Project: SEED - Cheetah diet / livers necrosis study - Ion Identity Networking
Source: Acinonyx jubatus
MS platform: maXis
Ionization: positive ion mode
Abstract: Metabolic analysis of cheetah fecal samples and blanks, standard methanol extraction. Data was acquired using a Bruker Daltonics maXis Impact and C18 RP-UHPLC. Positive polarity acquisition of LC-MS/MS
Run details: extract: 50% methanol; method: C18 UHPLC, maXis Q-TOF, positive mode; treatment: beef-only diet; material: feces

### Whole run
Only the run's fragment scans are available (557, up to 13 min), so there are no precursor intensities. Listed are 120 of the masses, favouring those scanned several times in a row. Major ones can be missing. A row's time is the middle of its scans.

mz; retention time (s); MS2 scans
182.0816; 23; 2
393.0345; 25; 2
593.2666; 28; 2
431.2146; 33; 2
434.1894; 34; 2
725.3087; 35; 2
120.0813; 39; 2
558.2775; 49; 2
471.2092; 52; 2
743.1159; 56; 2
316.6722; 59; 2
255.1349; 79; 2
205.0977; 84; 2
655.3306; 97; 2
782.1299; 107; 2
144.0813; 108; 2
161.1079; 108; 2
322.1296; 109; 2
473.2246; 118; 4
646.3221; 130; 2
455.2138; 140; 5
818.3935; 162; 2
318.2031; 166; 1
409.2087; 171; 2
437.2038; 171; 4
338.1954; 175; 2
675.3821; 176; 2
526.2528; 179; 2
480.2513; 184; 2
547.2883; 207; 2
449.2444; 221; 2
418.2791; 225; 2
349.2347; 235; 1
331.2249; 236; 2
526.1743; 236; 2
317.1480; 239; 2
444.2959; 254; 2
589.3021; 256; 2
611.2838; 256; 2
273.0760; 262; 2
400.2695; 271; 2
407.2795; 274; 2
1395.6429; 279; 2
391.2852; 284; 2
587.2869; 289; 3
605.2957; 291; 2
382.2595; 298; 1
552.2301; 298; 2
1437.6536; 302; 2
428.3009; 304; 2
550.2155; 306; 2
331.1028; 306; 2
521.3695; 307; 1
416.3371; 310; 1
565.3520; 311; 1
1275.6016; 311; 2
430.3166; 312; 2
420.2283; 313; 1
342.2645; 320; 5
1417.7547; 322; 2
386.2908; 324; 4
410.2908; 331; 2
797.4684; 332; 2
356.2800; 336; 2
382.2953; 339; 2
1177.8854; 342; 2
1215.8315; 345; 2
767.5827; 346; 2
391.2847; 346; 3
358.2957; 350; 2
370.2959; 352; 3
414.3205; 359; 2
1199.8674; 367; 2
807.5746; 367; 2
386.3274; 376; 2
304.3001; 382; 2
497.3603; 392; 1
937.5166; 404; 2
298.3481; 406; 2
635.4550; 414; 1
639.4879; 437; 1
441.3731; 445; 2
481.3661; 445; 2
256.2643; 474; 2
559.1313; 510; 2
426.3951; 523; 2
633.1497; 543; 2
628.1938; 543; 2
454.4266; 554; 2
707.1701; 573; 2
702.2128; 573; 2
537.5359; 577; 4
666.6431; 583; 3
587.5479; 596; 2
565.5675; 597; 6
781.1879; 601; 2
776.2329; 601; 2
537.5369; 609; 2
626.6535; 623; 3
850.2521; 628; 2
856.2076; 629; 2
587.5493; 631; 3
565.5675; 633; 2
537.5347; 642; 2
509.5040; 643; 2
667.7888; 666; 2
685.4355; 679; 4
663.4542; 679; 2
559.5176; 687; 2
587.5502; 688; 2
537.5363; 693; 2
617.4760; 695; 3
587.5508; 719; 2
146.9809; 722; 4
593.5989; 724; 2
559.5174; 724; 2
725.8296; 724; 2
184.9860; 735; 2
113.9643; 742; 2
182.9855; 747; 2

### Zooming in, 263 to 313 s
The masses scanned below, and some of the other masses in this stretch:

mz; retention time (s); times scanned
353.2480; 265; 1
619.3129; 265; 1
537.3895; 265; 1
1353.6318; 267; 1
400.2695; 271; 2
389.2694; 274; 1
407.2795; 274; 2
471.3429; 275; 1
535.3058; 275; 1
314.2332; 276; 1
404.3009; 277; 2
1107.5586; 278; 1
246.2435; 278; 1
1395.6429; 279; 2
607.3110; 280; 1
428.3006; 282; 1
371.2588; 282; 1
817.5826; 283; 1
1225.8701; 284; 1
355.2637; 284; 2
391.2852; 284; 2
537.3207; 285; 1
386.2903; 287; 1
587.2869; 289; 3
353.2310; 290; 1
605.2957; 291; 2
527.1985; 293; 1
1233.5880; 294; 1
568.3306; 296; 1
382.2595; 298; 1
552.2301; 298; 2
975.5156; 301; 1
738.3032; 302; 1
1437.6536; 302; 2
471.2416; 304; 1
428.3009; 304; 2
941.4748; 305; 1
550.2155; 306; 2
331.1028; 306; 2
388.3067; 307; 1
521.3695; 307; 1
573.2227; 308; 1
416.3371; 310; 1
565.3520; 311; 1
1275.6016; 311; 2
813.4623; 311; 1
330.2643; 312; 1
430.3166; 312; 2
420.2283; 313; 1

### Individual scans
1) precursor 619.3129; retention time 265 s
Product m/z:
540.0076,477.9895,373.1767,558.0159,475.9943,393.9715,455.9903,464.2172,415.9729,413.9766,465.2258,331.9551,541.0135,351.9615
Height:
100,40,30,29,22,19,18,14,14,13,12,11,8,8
Ion C34H43N4O7+, likely [M+H]+ of C34H42N4O7; structure open. Some main peaks are unassigned, so the spectrum may be mixed.

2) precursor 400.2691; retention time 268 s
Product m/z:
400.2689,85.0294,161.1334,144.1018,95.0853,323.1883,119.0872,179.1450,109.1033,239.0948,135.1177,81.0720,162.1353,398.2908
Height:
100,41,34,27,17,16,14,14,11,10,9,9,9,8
Level 3: CAR 14:2;O2 | C21H37NO6 | [M+H]+.
Assigned peaks:
85.0294 = C4H5O2+
95.0853 = C7H11+
135.1177 = C10H15+
144.1018 = C7H14NO2+
161.1334 = C12H17+
400.2689 = C21H38NO6+ precursor

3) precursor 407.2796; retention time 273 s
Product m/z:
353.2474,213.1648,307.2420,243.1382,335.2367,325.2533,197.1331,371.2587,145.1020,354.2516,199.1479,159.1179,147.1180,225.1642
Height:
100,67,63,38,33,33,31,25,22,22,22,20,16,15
[M+H]+ of 3-alpha-7-beta-12-keto (C24H38O5); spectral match. CC(CCC(=O)O)C1CCC2C3C(O)CC4CC(O)CCC4(C)C3CC(=O)C12C. Compound class: Lipids and lipid-like molecules > Steroids and steroid derivatives.
Assigned peaks:
145.1020 = C11H13+
147.1180 = C11H15+
159.1179 = C12H15+
197.1331 = C15H17+
199.1479 = C15H19+
213.1648 = C16H21+
307.2420 = C23H31+
325.2533 = C23H33O+
335.2367 = C24H31O+
353.2474 = C24H33O2+ loss of 3 H2O
371.2587 = C24H35O3+ loss of 2 H2O

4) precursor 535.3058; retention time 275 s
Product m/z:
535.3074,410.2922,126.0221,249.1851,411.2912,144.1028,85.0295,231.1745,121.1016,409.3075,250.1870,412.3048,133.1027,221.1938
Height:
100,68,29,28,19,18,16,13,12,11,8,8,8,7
Ion C25H47N2O8S+, likely [M+H]+ of C25H46N2O8S; structure open.
Assigned peaks:
85.0295 = C4H5O2+
121.1016 = C9H13+
126.0221 = C2H8NO3S+
133.1027 = C10H13+
144.1028 = C7H14NO2+
231.1745 = C16H23O+
249.1851 = C16H25O2+
409.3075 = C23H41N2O4+
410.2922 = C23H40NO5+
411.2912 = C19H43N2O5S+
535.3074 = C25H47N2O8S+ precursor
Structure candidates for C25H46N2O8S [M+H]+, most likely first:
0.22 C[N+](C)(C)CC(CC(=O)[O-])OC(=O)CCCCCCCC=CCCCCCC(=O)NCCS(=O)(=O)O (in silico)
0.78 not listed

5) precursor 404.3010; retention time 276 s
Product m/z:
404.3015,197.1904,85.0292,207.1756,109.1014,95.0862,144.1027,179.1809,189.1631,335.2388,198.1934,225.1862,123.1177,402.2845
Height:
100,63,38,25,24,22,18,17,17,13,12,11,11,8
acylcarnitine; CAR 14:0;O2; C21H41NO6; [M+H]+.
Assigned peaks:
85.0292 = C4H5O2+
95.0862 = C7H11+
109.1014 = C8H13+
123.1177 = C9H15+
144.1027 = C7H14NO2+
179.1809 = C13H23+
197.1904 = C13H25O+
207.1756 = C14H23O+
225.1862 = C14H25O2+
404.3015 = C21H42NO6+ precursor

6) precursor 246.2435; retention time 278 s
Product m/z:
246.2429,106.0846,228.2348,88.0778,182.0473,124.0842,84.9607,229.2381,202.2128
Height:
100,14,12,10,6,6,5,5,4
The ion is C14H32NO2+. This scan alone may not settle the call.

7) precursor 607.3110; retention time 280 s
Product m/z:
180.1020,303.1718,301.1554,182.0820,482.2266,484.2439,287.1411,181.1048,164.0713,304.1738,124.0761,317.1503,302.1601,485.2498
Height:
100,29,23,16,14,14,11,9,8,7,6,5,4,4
Ion C33H43N4O7+, likely [M+H]+ of C33H42N4O7; structure open. Likely class: Tetrapyrroles and derivatives.
Assigned peaks:
124.0761 = C7H10NO+
164.0713 = C9H10NO2+
180.1020 = C10H14NO2+
182.0820 = C9H12NO3+
287.1411 = C16H19N2O3+
301.1554 = C17H21N2O3+
303.1718 = C17H23N2O3+
317.1503 = C17H21N2O4+
484.2439 = C26H34N3O6+

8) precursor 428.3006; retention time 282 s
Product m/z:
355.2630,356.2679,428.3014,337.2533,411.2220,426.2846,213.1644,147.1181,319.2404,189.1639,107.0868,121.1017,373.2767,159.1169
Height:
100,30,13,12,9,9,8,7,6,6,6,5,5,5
The ion is C23H42NO6+. This scan alone may not settle the call. Some main peaks are unassigned, so the spectrum may be mixed.

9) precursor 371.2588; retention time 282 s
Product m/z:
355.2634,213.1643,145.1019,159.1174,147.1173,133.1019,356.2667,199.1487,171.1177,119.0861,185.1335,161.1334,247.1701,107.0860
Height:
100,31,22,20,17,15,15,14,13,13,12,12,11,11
The ion is C24H35O3+. Likely class: Steroids and steroid derivatives.
Assigned peaks:
107.0860 = C8H11+
119.0861 = C9H11+
133.1019 = C10H13+
145.1019 = C11H13+
147.1173 = C11H15+
159.1174 = C12H15+
161.1334 = C12H17+
171.1177 = C13H15+
185.1335 = C14H17+
199.1487 = C15H19+
213.1643 = C16H21+
247.1701 = C16H23O2+

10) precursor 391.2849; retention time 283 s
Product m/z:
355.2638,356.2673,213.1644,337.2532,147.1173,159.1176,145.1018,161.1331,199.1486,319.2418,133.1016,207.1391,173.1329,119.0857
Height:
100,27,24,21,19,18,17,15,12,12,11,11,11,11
The ion is C24H39O4+. Likely class: Steroids and steroid derivatives.
Assigned peaks:
119.0857 = C9H11+
133.1016 = C10H13+
145.1018 = C11H13+
147.1173 = C11H15+
159.1176 = C12H15+
161.1331 = C12H17+
173.1329 = C13H17+
199.1486 = C15H19+
207.1391 = C13H19O2+
213.1644 = C16H21+
319.2418 = C24H31+
337.2532 = C24H33O+ loss of 3 H2O
355.2638 = C24H35O2+ loss of 2 H2O

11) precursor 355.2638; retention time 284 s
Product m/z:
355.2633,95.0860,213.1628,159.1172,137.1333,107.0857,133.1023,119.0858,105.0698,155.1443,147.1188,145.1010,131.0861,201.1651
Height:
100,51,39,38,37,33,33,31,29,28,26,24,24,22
The ion is C24H35O2+. Likely class: Steroids and steroid derivatives. Possibly formed in the source.
Assigned peaks:
95.0860 = C7H11+
105.0698 = C8H9+
107.0857 = C8H11+
119.0858 = C9H11+
131.0861 = C10H11+
133.1023 = C10H13+
137.1333 = C10H17+
145.1010 = C11H13+
155.1443 = C10H19O+
159.1172 = C12H15+
201.1651 = C15H21+
355.2633 = C24H35O2+ precursor

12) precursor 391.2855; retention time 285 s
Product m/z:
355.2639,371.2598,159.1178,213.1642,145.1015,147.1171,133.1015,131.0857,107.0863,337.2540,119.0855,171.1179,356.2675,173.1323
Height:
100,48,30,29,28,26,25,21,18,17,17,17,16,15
The ion is C24H39O4+. Likely class: Steroids and steroid derivatives.
Assigned peaks:
107.0863 = C8H11+
119.0855 = C9H11+
131.0857 = C10H11+
133.1015 = C10H13+
145.1015 = C11H13+
147.1171 = C11H15+
159.1178 = C12H15+
171.1179 = C13H15+
173.1323 = C13H17+
213.1642 = C16H21+
337.2540 = C24H33O+ loss of 3 H2O
355.2639 = C24H35O2+ loss of 2 H2O

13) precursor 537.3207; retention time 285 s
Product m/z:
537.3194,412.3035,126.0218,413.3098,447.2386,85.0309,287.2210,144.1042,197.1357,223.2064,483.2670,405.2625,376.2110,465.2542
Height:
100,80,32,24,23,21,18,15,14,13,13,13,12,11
Ion C25H49N2O8S+, likely [M+H]+ of C25H48N2O8S; structure open. Likely class: Fatty Acyls. This scan alone may not settle the call.
Assigned peaks:
126.0218 = C2H8NO3S+
197.1357 = C12H21S+
223.2064 = C15H27O+
405.2625 = C19H37N2O7+
465.2542 = C22H41O8S+ loss of C3H8N2
483.2670 = C25H41NO6S+•
537.3194 = C25H49N2O8S+ precursor
Structure candidates for C25H48N2O8S [M+H]+, most likely first:
0.18 C[N+](C)(C)CC(CC(=O)[O-])OC(=O)CCCCCCCCCCCCCCC(=O)NCCS(=O)(=O)O (in silico)
0.82 not listed

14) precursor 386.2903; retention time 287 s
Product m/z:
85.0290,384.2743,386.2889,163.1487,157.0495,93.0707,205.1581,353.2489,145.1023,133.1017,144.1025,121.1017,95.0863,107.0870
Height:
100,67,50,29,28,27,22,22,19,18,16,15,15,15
CAR 14:1;O, C21H39NO5, [M+H]+; acylcarnitine by its class-specific fragments. The places of the oxygens and of any double bond are not determined.
Assigned peaks:
85.0290 = C4H5O2+
93.0707 = C7H9+
95.0863 = C7H11+
121.1017 = C9H13+
133.1017 = C10H13+
144.1025 = C7H14NO2+
145.1023 = C11H13+
157.0495 = C7H9O4+
163.1487 = C12H19+
386.2889 = C21H40NO5+ precursor

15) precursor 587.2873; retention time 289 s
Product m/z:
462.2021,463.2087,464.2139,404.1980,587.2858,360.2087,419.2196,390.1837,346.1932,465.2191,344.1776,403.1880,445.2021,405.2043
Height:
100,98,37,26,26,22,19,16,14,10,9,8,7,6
Ion C33H39N4O6+, likely [M+H]+ of C33H38N4O6; structure open. Likely class: Tetrapyrroles and derivatives.
Assigned peaks:
344.1776 = C22H22N3O+
346.1932 = C22H24N3O+
360.2087 = C23H26N3O+
390.1837 = C23H24N3O3+
403.1880 = C21H27N2O6+
404.1980 = C24H26N3O3+
419.2196 = C22H31N2O6+
445.2021 = C28H29O5+
462.2021 = C26H28N3O5+
587.2858 = C33H39N4O6+ precursor
Structure candidates for C33H38N4O6 [M+H]+, most likely first:
0.12 C=CC1=C(C)C(=O)NC1=CC1=NC(=Cc2[nH]c(CC3NC(=O)C(CC)=C3C)c(C)c2CCC(=O)O)C(CCC(=O)O)=C1C (in silico)
0.88 not listed

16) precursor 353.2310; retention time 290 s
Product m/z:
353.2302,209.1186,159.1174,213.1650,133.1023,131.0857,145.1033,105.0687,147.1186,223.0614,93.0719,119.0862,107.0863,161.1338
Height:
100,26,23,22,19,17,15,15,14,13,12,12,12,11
Small ions: 161.1338 C12H17+, 159.1174 C12H15+, 133.1023 C10H13+, 131.0857 C10H11+, 119.0862 C9H11+, 107.0863 C8H11+. No formula scored well. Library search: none.

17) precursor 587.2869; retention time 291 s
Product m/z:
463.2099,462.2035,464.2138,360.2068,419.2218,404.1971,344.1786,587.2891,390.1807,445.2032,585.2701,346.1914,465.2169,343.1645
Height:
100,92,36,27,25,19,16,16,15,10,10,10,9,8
Ion C33H39N4O6+, likely [M+H]+ of C33H38N4O6; structure open. Likely class: Tetrapyrroles and derivatives.
Assigned peaks:
344.1786 = C24H24O2+•
346.1914 = C22H24N3O+
360.2068 = C23H26N3O+
390.1807 = C20H26N2O6+•
404.1971 = C24H26N3O3+
445.2032 = C28H29O5+
462.2035 = C26H28N3O5+
463.2099 = C26H29N3O5+•
587.2891 = C33H39N4O6+ precursor
Structure candidates for C33H38N4O6 [M+H]+, most likely first:
0.12 C=CC1=C(C)C(=O)NC1=CC1=NC(=Cc2[nH]c(CC3NC(=O)C(CC)=C3C)c(C)c2CCC(=O)O)C(CCC(=O)O)=C1C (in silico)
0.88 not listed

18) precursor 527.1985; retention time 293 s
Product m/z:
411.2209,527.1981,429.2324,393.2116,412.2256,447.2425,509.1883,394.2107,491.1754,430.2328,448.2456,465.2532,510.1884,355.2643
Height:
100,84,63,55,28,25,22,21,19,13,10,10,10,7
Neutral losses: H2O to 509.1883, SO3 to 447.2425. No formula scored well. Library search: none.

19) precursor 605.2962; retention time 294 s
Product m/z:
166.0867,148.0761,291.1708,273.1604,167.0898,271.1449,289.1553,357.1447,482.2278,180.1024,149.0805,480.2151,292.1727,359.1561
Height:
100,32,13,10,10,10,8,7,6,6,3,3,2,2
Ion C33H41N4O7+, likely [M+H]+ of C33H40N4O7; structure open. Likely class: Tetrapyrroles and derivatives.
Assigned peaks:
148.0761 = C9H10NO+
166.0867 = C9H12NO2+
180.1024 = C10H14NO2+
271.1449 = C16H19N2O2+
273.1604 = C16H21N2O2+
289.1553 = C16H21N2O3+
291.1708 = C16H23N2O3+
357.1447 = C19H21N2O5+

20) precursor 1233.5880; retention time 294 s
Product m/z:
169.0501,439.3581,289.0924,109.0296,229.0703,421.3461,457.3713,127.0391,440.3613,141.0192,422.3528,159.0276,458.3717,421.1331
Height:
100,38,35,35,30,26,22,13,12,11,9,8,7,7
The ion is C59H93O27+. Likely class: Organooxygen compounds.
Assigned peaks:
109.0296 = C6H5O2+
127.0391 = C6H7O3+
141.0192 = C6H5O4+
169.0501 = C8H9O4+
289.0924 = C12H17O8+
439.3581 = C30H47O2+
457.3713 = C30H49O3+

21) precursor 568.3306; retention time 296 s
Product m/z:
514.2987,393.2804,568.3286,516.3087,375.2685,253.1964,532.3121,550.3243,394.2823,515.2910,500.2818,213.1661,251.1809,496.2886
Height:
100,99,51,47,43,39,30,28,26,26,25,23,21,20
Neutral losses: 2 H2O to 532.3121, 3 H2O to 514.2987. No formula scored well. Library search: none.

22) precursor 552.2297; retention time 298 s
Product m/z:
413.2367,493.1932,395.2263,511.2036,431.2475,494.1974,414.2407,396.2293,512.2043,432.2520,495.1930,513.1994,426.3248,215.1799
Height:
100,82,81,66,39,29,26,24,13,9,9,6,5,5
Formula candidates: C20H40N3NaO11P+, score 0.17. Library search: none.

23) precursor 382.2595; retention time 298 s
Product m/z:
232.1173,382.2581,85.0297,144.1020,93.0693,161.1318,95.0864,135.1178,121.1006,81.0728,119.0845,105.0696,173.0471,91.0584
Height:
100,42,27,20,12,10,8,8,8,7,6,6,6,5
The ion is C21H36NO5+. This scan alone may not settle the call.

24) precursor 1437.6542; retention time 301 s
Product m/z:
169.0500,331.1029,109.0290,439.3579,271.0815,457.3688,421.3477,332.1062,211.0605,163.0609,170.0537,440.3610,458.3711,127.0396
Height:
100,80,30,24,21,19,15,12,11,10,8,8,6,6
Formula C67H104O33, ion [M+H]+. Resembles soyasaponin Ab (CC(=O)OCC1OC(OC2C(O)COC(OC3C(O)C(C)(C)CC4C5=CCC6C7(C)CCC(OC8OC(C(=O)O)C(O)C(O)C8OC8OC(CO)C(O)C(O)C8OC8OC(CO)C(O)C(O)C8O)C(C)(CO)C7CCC6(C)C5(C)CCC43C)C2O)C(OC(C)=O)C(OC(C)=O)C1OC(C)=O) but not peak for peak; possibly an isomer. Compound class: Lipids and lipid-like molecules / Prenol lipids.

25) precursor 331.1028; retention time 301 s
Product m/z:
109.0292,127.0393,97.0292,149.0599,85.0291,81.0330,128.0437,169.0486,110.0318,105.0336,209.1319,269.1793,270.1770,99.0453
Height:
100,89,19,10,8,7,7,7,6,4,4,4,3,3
The ion is C14H19O9+. Likely class: Carboxylic acids and derivatives.
Assigned peaks:
81.0330 = C5H5O+
85.0291 = C4H5O2+
97.0292 = C5H5O2+
105.0336 = C7H5O+
109.0292 = C6H5O2+
127.0393 = C6H7O3+
149.0599 = C9H9O2+
Structure candidates for C14H20O10 [M+H-H2O]+, most likely first:
0.18 CC(=O)OCC1OC(O)C(OC(C)=O)C(OC(C)=O)C1OC(C)=O
0.82 not listed

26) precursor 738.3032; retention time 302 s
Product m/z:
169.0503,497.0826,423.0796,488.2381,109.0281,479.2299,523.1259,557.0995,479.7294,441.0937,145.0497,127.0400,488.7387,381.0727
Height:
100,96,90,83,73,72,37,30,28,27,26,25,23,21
Small ions: 169.0503 C8H9O4+, 127.0400 C6H7O3+. No formula scored well. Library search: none.

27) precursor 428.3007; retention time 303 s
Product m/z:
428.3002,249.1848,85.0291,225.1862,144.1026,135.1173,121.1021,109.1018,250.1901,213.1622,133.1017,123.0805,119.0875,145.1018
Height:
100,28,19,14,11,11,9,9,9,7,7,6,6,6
[M+H]+ of CAR 16:2;O2, C23H41NO6 (rule-based lipid annotation). Only the carbons, unsaturation and extra oxygens of the chain are known.
Assigned peaks:
85.0291 = C4H5O2+
109.1018 = C8H13+
121.1021 = C9H13+
123.0805 = C8H11O+
133.1017 = C10H13+
135.1173 = C10H15+
144.1026 = C7H14NO2+
145.1018 = C11H13+
225.1862 = C14H25O2+
249.1848 = C16H25O2+
428.3002 = C23H42NO6+ precursor

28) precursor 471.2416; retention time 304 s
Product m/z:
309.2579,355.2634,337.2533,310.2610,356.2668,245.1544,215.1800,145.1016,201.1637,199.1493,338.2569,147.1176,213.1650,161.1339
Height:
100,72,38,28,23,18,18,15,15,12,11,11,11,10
Ion C24H39O7S+, likely [M+H]+ of C24H38O7S; structure open. Likely class: Steroids and steroid derivatives.
Assigned peaks:
145.1016 = C11H13+
147.1176 = C11H15+
161.1339 = C12H17+
199.1493 = C15H19+
201.1637 = C15H21+
213.1650 = C16H21+
215.1800 = C16H23+
245.1544 = C16H21O2+
309.2579 = C23H33+
Structure candidates for C24H38O7S [M+H]+, most likely first:
0.13 CC(CCC(=O)O)C1CCC2C3CCC4CC(OS(=O)(=O)O)CCC4(C)C3CC(=O)C12C (in silico)
0.87 not listed

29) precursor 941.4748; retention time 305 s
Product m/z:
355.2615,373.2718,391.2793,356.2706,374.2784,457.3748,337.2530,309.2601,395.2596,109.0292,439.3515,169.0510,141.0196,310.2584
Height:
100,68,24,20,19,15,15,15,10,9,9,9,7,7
The ion is C48H77O14S2+.

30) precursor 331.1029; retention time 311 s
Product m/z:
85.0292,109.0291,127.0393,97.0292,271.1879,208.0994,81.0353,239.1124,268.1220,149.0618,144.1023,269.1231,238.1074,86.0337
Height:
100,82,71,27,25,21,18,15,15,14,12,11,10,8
Best ion formula, uncertain: C14H19O9+.
Assigned peaks:
85.0292 = C4H5O2+
97.0292 = C5H5O2+
109.0291 = C6H5O2+
127.0393 = C6H7O3+

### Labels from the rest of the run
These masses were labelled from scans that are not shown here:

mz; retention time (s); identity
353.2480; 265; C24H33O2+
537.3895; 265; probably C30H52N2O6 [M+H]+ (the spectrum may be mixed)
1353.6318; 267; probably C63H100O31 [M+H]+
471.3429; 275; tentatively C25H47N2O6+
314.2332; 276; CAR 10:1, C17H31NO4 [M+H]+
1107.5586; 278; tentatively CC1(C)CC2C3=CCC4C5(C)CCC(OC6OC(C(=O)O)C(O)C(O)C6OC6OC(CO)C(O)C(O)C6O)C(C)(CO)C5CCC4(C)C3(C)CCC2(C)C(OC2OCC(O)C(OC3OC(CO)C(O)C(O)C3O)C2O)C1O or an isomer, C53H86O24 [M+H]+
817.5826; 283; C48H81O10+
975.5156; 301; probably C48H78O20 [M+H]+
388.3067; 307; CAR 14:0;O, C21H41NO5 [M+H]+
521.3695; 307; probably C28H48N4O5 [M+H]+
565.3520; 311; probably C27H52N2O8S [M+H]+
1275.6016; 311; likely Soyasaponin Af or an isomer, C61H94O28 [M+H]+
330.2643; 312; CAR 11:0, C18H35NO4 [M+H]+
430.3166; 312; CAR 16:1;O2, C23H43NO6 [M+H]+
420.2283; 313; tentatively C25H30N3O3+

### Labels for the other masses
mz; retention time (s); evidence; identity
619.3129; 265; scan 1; probably C34H42N4O7 [M+H]+ (the spectrum may be mixed)
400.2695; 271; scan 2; CAR 14:2;O2, C21H37NO6 [M+H]+
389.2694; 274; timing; probably [M+H-H2O]+ of the molecule that gives 407.2795 (putatively 3-alpha-7-beta-12-keto)
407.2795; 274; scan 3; putatively 3-alpha-7-beta-12-keto, C24H38O5 [M+H]+
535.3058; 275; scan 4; probably C25H46N2O8S [M+H]+
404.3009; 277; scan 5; CAR 14:0;O2, C21H41NO6 [M+H]+
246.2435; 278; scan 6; probably C14H32NO2+
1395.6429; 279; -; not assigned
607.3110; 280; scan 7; probably C33H42N4O7 [M+H]+
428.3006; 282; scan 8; probably C23H42NO6+ (the spectrum may be mixed)
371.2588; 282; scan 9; C24H35O3+
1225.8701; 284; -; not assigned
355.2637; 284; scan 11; C24H35O2+
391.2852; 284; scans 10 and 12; C24H39O4+
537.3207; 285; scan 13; probably C25H48N2O8S [M+H]+
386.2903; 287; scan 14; CAR 14:1;O, C21H39NO5 [M+H]+
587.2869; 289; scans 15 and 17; probably C33H38N4O6 [M+H]+
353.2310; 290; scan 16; not assigned
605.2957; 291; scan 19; probably C33H40N4O7 [M+H]+
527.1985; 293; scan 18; not assigned
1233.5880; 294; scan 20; C59H93O27+
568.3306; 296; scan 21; not assigned
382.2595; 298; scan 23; probably C21H36NO5+
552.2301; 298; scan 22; not assigned
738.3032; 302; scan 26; not assigned
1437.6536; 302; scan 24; tentatively soyasaponin Ab or an isomer, C67H104O33 [M+H]+
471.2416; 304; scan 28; probably C24H38O7S [M+H]+
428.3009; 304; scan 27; CAR 16:2;O2, C23H41NO6 [M+H]+
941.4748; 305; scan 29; probably C48H77O14S2+
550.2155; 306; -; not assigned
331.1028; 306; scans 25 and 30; C14H19O9+
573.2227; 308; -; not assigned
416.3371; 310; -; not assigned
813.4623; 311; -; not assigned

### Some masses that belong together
- At 274 s, 2 masses probably come from one molecule, putatively 3-alpha-7-beta-12-keto (C24H38O5): 407.2795 [M+H]+ and 389.2694 [M+H-H2O]+.